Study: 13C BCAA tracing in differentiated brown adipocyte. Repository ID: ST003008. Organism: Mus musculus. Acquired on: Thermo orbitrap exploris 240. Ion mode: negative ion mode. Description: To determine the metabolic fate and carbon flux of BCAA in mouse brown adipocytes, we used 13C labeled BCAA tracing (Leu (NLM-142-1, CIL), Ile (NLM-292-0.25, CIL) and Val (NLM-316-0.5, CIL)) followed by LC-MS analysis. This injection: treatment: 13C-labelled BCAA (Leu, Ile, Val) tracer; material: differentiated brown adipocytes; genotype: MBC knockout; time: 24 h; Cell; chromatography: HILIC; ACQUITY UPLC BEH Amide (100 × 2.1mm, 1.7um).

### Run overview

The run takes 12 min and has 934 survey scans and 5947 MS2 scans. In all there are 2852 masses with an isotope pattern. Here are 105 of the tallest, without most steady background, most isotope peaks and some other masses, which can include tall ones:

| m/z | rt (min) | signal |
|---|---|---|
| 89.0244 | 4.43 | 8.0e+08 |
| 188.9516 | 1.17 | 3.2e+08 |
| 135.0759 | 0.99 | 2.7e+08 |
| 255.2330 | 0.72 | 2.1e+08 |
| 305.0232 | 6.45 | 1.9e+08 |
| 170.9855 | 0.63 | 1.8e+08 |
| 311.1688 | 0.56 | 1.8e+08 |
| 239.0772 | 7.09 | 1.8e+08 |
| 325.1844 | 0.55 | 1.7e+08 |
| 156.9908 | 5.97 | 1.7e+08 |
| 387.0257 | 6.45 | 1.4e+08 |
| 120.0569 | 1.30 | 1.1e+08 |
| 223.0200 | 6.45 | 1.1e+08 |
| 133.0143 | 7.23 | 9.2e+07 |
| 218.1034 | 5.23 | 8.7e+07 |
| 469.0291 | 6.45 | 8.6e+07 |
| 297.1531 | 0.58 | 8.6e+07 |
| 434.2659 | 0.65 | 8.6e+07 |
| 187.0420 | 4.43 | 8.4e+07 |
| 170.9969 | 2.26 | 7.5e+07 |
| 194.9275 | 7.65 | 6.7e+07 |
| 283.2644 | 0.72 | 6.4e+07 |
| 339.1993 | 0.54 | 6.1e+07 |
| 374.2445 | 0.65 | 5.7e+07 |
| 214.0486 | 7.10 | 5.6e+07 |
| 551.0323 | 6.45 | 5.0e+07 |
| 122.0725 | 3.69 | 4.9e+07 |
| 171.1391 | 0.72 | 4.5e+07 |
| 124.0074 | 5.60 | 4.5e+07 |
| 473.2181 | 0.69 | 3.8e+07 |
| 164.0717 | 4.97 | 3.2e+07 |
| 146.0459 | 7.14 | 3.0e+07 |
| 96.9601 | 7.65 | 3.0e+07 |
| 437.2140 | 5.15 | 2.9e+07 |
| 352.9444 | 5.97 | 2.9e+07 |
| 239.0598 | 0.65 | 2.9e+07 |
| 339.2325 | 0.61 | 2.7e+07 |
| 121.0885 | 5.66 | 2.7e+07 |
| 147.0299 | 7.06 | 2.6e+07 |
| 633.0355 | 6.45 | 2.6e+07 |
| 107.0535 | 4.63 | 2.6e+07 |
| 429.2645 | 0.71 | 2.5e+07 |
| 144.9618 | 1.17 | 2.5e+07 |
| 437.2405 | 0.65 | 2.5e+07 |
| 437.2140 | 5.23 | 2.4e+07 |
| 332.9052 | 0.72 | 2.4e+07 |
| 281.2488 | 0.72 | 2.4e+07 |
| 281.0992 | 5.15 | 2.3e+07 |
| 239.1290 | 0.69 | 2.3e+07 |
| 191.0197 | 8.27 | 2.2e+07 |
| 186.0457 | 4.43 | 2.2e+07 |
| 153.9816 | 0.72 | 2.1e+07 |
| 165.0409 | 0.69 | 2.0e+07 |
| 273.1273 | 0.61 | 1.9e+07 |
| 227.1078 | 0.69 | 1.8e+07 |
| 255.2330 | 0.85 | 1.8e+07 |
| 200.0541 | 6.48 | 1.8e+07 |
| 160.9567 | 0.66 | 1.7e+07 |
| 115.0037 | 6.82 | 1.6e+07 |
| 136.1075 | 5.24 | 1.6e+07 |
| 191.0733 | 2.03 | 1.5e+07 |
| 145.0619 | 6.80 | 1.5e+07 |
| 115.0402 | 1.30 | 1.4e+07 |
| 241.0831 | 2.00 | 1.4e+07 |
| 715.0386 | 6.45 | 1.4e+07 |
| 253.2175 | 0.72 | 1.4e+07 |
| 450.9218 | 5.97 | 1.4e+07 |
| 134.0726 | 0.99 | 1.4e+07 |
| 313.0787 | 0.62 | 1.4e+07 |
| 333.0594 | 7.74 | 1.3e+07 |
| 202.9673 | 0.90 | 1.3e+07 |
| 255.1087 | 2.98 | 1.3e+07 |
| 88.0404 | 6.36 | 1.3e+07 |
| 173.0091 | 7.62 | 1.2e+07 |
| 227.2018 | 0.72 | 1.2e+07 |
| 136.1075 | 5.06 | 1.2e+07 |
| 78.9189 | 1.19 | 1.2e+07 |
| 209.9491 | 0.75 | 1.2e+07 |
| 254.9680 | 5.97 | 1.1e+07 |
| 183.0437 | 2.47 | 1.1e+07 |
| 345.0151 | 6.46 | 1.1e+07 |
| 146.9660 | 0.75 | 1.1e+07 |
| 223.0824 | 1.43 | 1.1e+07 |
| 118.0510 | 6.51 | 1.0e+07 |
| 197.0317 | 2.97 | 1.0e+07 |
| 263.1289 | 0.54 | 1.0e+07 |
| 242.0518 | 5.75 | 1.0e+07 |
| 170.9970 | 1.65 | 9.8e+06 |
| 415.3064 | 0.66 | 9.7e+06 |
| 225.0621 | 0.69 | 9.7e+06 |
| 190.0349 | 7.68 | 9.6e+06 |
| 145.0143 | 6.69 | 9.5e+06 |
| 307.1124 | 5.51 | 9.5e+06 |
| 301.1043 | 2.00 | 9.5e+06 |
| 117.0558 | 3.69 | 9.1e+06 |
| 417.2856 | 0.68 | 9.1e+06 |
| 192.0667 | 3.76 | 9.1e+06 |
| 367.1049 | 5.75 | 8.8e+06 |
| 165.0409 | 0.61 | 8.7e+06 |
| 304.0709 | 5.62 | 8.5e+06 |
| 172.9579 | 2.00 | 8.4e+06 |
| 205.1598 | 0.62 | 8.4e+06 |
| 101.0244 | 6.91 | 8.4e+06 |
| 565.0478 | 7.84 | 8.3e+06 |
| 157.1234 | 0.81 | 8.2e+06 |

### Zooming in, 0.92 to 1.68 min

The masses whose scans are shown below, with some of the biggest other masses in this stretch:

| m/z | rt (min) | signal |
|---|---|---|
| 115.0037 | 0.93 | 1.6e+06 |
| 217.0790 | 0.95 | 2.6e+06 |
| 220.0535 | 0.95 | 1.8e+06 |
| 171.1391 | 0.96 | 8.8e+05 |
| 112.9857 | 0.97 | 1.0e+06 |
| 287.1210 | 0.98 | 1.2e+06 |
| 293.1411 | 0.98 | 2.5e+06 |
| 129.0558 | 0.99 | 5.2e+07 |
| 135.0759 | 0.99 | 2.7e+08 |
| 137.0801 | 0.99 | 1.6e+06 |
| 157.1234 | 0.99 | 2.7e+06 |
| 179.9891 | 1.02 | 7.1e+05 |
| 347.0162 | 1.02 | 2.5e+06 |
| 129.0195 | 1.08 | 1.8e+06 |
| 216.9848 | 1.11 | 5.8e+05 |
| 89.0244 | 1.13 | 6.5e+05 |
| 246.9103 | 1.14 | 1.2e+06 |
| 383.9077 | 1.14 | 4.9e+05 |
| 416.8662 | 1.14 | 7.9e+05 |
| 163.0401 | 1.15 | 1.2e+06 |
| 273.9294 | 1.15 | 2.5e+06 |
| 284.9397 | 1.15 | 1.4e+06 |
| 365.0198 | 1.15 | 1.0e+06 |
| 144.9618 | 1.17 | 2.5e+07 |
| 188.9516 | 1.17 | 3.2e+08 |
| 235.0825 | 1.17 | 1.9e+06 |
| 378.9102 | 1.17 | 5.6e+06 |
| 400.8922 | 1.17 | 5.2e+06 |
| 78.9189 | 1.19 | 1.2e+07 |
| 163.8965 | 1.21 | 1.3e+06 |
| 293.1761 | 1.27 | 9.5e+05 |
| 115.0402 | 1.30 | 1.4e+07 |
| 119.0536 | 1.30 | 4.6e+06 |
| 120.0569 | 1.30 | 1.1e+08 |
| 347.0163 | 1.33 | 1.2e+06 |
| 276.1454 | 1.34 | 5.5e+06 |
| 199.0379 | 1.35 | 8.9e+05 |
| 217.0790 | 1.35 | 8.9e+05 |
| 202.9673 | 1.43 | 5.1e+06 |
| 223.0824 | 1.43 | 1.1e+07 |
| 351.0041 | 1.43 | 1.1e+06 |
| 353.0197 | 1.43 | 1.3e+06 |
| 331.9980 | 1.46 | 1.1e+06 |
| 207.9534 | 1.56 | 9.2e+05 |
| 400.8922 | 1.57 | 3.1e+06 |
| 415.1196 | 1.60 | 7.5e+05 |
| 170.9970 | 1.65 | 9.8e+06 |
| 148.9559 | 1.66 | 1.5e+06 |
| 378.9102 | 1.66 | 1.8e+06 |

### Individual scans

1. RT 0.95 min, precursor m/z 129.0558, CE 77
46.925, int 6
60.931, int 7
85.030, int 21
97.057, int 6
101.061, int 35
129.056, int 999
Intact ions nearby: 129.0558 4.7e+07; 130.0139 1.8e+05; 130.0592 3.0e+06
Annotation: Likely formula C6H10O3 ([M-H]-, ion C6H9O3-).
Fragment ions: m/z 85.030 C4H5O2- (C2H4O lost); m/z 101.061 C5H9O2- (CO lost); m/z 129.056 precursor
Ranked candidates for C6H10O3 [M-H]-: 36% 2-Oxohexanoic acid, CCCCC(=O)C(=O)O; 16% 3,3-dimethyl-2-oxobutanoic acid, CC(C)(C)C(=O)C(=O)O; 12% 4-methyl-2-oxopentanoic acid, CC(C)CC(=O)C(=O)O; 36% none of these

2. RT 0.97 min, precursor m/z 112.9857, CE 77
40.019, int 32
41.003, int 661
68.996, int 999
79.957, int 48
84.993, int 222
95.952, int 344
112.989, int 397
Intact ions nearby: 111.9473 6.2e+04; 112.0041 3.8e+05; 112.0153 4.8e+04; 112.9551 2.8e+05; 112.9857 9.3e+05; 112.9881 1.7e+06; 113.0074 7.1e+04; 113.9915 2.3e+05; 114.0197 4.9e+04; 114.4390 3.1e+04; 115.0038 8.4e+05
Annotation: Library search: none. No confident formula. Mass differences fit CO2 to 68.996. Small ions: 41.003 C2HO-.

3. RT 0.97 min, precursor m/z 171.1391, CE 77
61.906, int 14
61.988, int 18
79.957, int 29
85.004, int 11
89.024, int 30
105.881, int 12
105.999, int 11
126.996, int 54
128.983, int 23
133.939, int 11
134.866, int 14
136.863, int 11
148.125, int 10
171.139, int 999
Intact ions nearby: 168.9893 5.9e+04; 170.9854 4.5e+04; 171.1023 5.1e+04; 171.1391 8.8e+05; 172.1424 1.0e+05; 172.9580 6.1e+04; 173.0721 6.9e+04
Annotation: Ion formula C10H19O2-; adduct and structure open.

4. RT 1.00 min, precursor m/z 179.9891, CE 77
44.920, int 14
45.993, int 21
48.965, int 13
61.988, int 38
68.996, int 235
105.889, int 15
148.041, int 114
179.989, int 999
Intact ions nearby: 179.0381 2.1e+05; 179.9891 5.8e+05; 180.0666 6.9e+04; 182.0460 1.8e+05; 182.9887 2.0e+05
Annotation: Best ion formula, uncertain: C3F6NO-. This scan alone may not settle the call.
Fragment ions: m/z 68.996 CF3-; m/z 179.989 precursor

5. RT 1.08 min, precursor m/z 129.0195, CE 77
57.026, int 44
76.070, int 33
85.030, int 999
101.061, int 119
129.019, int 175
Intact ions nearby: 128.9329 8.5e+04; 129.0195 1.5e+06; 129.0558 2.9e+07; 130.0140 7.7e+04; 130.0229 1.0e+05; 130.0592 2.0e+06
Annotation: Likely formula C5H6O4 ([M-H]-, ion C5H5O4-).
Fragment ions: m/z 85.030 C4H5O2- (CO2 lost); m/z 129.019 precursor
Ranked candidates for C5H6O4 [M-H]-: 34% Itaconic acid, C=C(CC(=O)O)C(=O)O; 66% none of these

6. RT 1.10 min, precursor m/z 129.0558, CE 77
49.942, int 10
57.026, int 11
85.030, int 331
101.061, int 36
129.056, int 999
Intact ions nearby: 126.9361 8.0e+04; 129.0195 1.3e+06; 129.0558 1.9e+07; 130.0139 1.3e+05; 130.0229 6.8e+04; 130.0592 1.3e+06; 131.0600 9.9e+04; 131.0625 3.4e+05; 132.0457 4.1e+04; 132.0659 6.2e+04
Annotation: Likely formula C6H10O3 ([M-H]-, ion C6H9O3-).
Fragment ions: m/z 85.030 C4H5O2- (C2H4O lost); m/z 101.061 C5H9O2- (CO lost); m/z 129.056 precursor
Ranked candidates for C6H10O3 [M-H]-: 35% 2-Oxohexanoic acid, CCCCC(=O)C(=O)O; 7% 2,4-dimethyloxetane-2-carboxylic acid, CC1CC(C)(C(=O)O)O1; 5% 4-methyl-2-oxopentanoic acid, CC(C)CC(=O)C(=O)O; 53% none of these

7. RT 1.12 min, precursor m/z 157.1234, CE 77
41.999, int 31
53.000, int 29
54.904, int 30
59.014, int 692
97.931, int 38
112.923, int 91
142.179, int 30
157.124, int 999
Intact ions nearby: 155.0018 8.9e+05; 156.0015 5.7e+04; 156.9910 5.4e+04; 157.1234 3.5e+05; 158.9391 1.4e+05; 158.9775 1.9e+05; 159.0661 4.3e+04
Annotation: Likely formula C9H18O2 ([M-H]-, ion C9H17O2-).
Fragment ions: m/z 59.014 C2H3O2- (C7H14 lost); m/z 157.124 precursor
Ranked candidates for C9H18O2 [M-H]-: 27% Heptyl acetate, CCCCCCCOC(C)=O; 7% 3,5,5-trimethyl-hexanoic acid, CC(CC(=O)O)CC(C)(C)C; 66% none of these

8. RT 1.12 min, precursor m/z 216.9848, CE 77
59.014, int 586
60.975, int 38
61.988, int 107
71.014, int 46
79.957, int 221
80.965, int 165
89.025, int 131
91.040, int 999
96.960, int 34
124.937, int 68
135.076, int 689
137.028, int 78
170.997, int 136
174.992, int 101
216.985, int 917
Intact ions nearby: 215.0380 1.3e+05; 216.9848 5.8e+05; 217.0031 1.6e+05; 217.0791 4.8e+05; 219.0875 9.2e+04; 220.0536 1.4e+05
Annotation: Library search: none. No confident formula. The spectrum may be mixed.

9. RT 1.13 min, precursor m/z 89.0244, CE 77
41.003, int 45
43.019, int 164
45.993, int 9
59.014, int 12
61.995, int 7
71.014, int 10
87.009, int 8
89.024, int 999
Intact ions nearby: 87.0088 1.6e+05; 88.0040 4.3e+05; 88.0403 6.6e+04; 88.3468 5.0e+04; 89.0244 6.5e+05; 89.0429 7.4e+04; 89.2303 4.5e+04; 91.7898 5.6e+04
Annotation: Ion formula C3H5O3-; adduct and structure open.
Fragment ions: m/z 41.003 C2HO- (CH4O2 lost); m/z 43.019 C2H3O- (CH2O2 lost); m/z 59.014 C2H3O2- (CH2O lost); m/z 71.014 C3H3O2- (H2O lost); m/z 89.024 precursor

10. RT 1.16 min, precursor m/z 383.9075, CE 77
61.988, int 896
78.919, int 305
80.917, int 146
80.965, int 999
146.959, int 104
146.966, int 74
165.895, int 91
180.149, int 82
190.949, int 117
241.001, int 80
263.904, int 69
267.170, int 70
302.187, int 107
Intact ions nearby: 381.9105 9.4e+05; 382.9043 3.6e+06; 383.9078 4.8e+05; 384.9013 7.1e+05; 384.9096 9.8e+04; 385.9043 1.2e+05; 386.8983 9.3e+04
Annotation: Reads as inorganic or metal-containing ion.

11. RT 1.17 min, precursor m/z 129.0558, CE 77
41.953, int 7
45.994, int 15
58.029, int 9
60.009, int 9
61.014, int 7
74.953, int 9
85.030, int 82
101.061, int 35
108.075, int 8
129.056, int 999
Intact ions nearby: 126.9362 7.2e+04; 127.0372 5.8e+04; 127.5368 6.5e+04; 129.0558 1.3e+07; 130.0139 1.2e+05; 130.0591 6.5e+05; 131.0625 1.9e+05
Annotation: Likely formula C6H10O3 ([M-H]-, ion C6H9O3-).
Fragment ions: m/z 85.030 C4H5O2- (C2H4O lost); m/z 101.061 C5H9O2- (CO lost); m/z 129.056 precursor
Ranked candidates for C6H10O3 [M-H]-: 35% 2-Oxohexanoic acid, CCCCC(=O)C(=O)O; 7% 2,4-dimethyloxetane-2-carboxylic acid, CC1CC(C)(C(=O)O)O1; 5% 4-methyl-2-oxopentanoic acid, CC(C)CC(=O)C(=O)O; 53% none of these

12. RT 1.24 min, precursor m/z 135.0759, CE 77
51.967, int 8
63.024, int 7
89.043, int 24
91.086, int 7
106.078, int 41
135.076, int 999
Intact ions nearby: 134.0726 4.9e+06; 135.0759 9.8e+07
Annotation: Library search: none. No confident formula. Mass differences fit CO2 to 91.086.

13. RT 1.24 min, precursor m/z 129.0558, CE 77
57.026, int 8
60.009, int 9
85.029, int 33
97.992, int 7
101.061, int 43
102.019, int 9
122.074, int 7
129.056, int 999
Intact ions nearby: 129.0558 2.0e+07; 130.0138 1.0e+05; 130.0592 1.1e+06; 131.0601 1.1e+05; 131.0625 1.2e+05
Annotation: Likely formula C6H10O3 ([M-H]-, ion C6H9O3-).
Fragment ions: m/z 85.029 C4H5O2- (C2H4O lost); m/z 101.061 C5H9O2- (CO lost); m/z 129.056 precursor
Ranked candidates for C6H10O3 [M-H]-: 43% 2-Oxohexanoic acid, CCCCC(=O)C(=O)O; 10% 4-methyl-2-oxopentanoic acid, CC(C)CC(=O)C(=O)O; 47% none of these

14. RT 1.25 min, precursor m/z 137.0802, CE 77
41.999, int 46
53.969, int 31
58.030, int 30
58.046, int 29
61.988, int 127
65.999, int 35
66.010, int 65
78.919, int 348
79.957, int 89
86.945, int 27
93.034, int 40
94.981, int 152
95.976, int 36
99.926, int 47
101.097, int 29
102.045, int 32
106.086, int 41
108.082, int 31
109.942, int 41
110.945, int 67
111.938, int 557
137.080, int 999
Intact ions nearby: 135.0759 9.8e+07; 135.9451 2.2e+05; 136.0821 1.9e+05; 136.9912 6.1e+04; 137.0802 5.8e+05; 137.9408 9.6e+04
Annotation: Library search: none. No confident formula.

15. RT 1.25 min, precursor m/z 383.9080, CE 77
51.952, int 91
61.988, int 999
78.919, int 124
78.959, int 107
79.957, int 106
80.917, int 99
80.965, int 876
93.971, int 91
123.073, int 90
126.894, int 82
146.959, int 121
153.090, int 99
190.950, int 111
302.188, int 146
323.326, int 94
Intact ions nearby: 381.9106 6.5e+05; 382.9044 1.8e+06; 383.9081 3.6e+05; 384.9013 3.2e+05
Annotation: Reads as inorganic or metal-containing ion.

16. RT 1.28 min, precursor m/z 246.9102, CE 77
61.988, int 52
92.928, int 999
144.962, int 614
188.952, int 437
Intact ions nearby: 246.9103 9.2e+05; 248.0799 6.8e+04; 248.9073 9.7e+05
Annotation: Reads as inorganic or metal-containing ion.

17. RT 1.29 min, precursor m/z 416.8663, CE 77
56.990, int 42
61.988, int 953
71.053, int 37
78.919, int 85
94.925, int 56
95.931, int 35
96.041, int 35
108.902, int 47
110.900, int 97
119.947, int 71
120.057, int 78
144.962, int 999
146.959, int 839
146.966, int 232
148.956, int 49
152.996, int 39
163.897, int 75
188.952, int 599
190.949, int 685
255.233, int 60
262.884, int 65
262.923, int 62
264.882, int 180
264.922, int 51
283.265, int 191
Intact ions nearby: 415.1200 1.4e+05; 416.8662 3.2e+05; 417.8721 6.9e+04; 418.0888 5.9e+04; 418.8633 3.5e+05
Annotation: Reads as inorganic or metal-containing ion.

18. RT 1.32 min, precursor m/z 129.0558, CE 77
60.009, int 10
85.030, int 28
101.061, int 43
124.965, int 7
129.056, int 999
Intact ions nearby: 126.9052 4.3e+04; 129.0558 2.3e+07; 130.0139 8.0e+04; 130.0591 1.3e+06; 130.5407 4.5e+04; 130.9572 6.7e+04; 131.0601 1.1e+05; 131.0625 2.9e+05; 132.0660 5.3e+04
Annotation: Likely formula C6H10O3 ([M-H]-, ion C6H9O3-).
Fragment ions: m/z 85.030 C4H5O2- (C2H4O lost); m/z 101.061 C5H9O2- (CO lost); m/z 129.056 precursor
Ranked candidates for C6H10O3 [M-H]-: 37% 2-Oxohexanoic acid, CCCCC(=O)C(=O)O; 12% 4-methyl-2-oxopentanoic acid, CC(C)CC(=O)C(=O)O; 3% 2-hydroxyhexane-3,4-dione, CCC(=O)C(=O)C(C)O (in silico); 48% none of these

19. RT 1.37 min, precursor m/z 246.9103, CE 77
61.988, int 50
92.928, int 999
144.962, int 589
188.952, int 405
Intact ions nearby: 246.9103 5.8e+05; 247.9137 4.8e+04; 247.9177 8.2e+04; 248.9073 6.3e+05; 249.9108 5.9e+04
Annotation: Reads as inorganic or metal-containing ion.

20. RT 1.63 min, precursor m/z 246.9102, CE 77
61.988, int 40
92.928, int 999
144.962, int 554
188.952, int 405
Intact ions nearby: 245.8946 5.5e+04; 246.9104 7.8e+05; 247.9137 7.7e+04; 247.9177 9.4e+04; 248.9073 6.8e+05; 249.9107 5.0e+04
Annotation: Reads as inorganic or metal-containing ion.

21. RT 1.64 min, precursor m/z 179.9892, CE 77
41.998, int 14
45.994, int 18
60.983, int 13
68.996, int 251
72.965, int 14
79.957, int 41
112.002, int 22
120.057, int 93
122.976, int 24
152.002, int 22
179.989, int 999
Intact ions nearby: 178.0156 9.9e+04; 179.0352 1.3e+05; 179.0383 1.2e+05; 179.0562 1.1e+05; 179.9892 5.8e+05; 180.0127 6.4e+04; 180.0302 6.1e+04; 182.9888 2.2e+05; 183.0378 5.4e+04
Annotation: Likely formula C3HF6NO ([M-H]-, ion C3F6NO-). This scan alone may not settle the call.
Fragment ions: m/z 41.998 CNO-; m/z 68.996 CF3-; m/z 179.989 precursor
Ranked candidates for C3HF6NO [M-H]-: 21% N-(1,1,1,3,3,3-hexafluoropropan-2-ylidene)hydroxylamine, ON=C(C(F)(F)F)C(F)(F)F; 20% 2,2,2-trifluoro-N-(trifluoromethyl)acetamide, O=C(NC(F)(F)F)C(F)(F)F; 59% none of these

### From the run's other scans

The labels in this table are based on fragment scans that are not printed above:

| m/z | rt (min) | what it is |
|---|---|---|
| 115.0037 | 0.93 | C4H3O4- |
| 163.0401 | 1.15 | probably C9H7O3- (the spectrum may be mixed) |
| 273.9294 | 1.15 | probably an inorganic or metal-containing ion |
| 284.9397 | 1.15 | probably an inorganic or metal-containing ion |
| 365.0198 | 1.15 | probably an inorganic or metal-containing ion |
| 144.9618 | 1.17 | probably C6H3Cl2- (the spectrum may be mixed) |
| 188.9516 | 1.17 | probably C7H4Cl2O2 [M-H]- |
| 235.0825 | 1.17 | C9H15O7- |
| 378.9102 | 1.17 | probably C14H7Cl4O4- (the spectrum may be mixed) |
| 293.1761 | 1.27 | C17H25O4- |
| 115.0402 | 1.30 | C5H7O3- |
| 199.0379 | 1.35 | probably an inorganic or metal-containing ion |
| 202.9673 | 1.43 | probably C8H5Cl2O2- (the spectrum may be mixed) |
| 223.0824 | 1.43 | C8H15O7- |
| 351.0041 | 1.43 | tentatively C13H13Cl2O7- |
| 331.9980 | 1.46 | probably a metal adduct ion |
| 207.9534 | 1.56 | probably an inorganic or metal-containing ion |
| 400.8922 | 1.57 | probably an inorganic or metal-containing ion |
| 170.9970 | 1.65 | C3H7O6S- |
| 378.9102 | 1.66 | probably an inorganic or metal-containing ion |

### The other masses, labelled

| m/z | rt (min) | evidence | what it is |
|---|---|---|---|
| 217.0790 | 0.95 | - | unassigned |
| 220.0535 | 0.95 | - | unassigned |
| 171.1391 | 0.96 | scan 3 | probably C10H19O2- |
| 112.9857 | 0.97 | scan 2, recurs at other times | unassigned (perhaps background, or a peak's tail) |
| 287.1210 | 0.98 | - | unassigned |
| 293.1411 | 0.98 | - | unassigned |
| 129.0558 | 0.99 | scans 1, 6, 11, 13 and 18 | probably C6H10O3 [M-H]- |
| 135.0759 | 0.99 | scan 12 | unassigned |
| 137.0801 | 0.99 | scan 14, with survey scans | probably an isotope peak of 135.0759 |
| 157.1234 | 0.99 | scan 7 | probably C9H18O2 [M-H]- |
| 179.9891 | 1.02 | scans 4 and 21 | probably C3HF6NO [M-H]- |
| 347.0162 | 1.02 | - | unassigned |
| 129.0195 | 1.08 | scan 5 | probably C5H6O4 [M-H]- |
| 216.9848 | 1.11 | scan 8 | unassigned |
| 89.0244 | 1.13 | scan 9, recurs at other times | C3H5O3- (perhaps background, or a peak's tail) |
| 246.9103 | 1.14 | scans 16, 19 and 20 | probably an inorganic or metal-containing ion |
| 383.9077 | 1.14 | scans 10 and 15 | probably an inorganic or metal-containing ion |
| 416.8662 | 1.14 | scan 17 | probably an inorganic or metal-containing ion |
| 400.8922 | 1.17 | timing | probably [2M+Na-2H]- of the molecule that gives 188.9516 (C7H4Cl2O2) |
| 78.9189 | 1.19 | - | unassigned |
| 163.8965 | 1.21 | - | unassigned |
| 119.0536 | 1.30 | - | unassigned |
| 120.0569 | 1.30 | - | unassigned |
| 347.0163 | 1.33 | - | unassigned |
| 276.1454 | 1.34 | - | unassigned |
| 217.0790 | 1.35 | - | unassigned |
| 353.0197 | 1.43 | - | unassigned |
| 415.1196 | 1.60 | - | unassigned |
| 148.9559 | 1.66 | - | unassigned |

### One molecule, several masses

- At 1.17 min, 2 masses probably come from one molecule, C7H4Cl2O2: 188.9516 [M-H]- and 400.8922 [2M+Na-2H]-.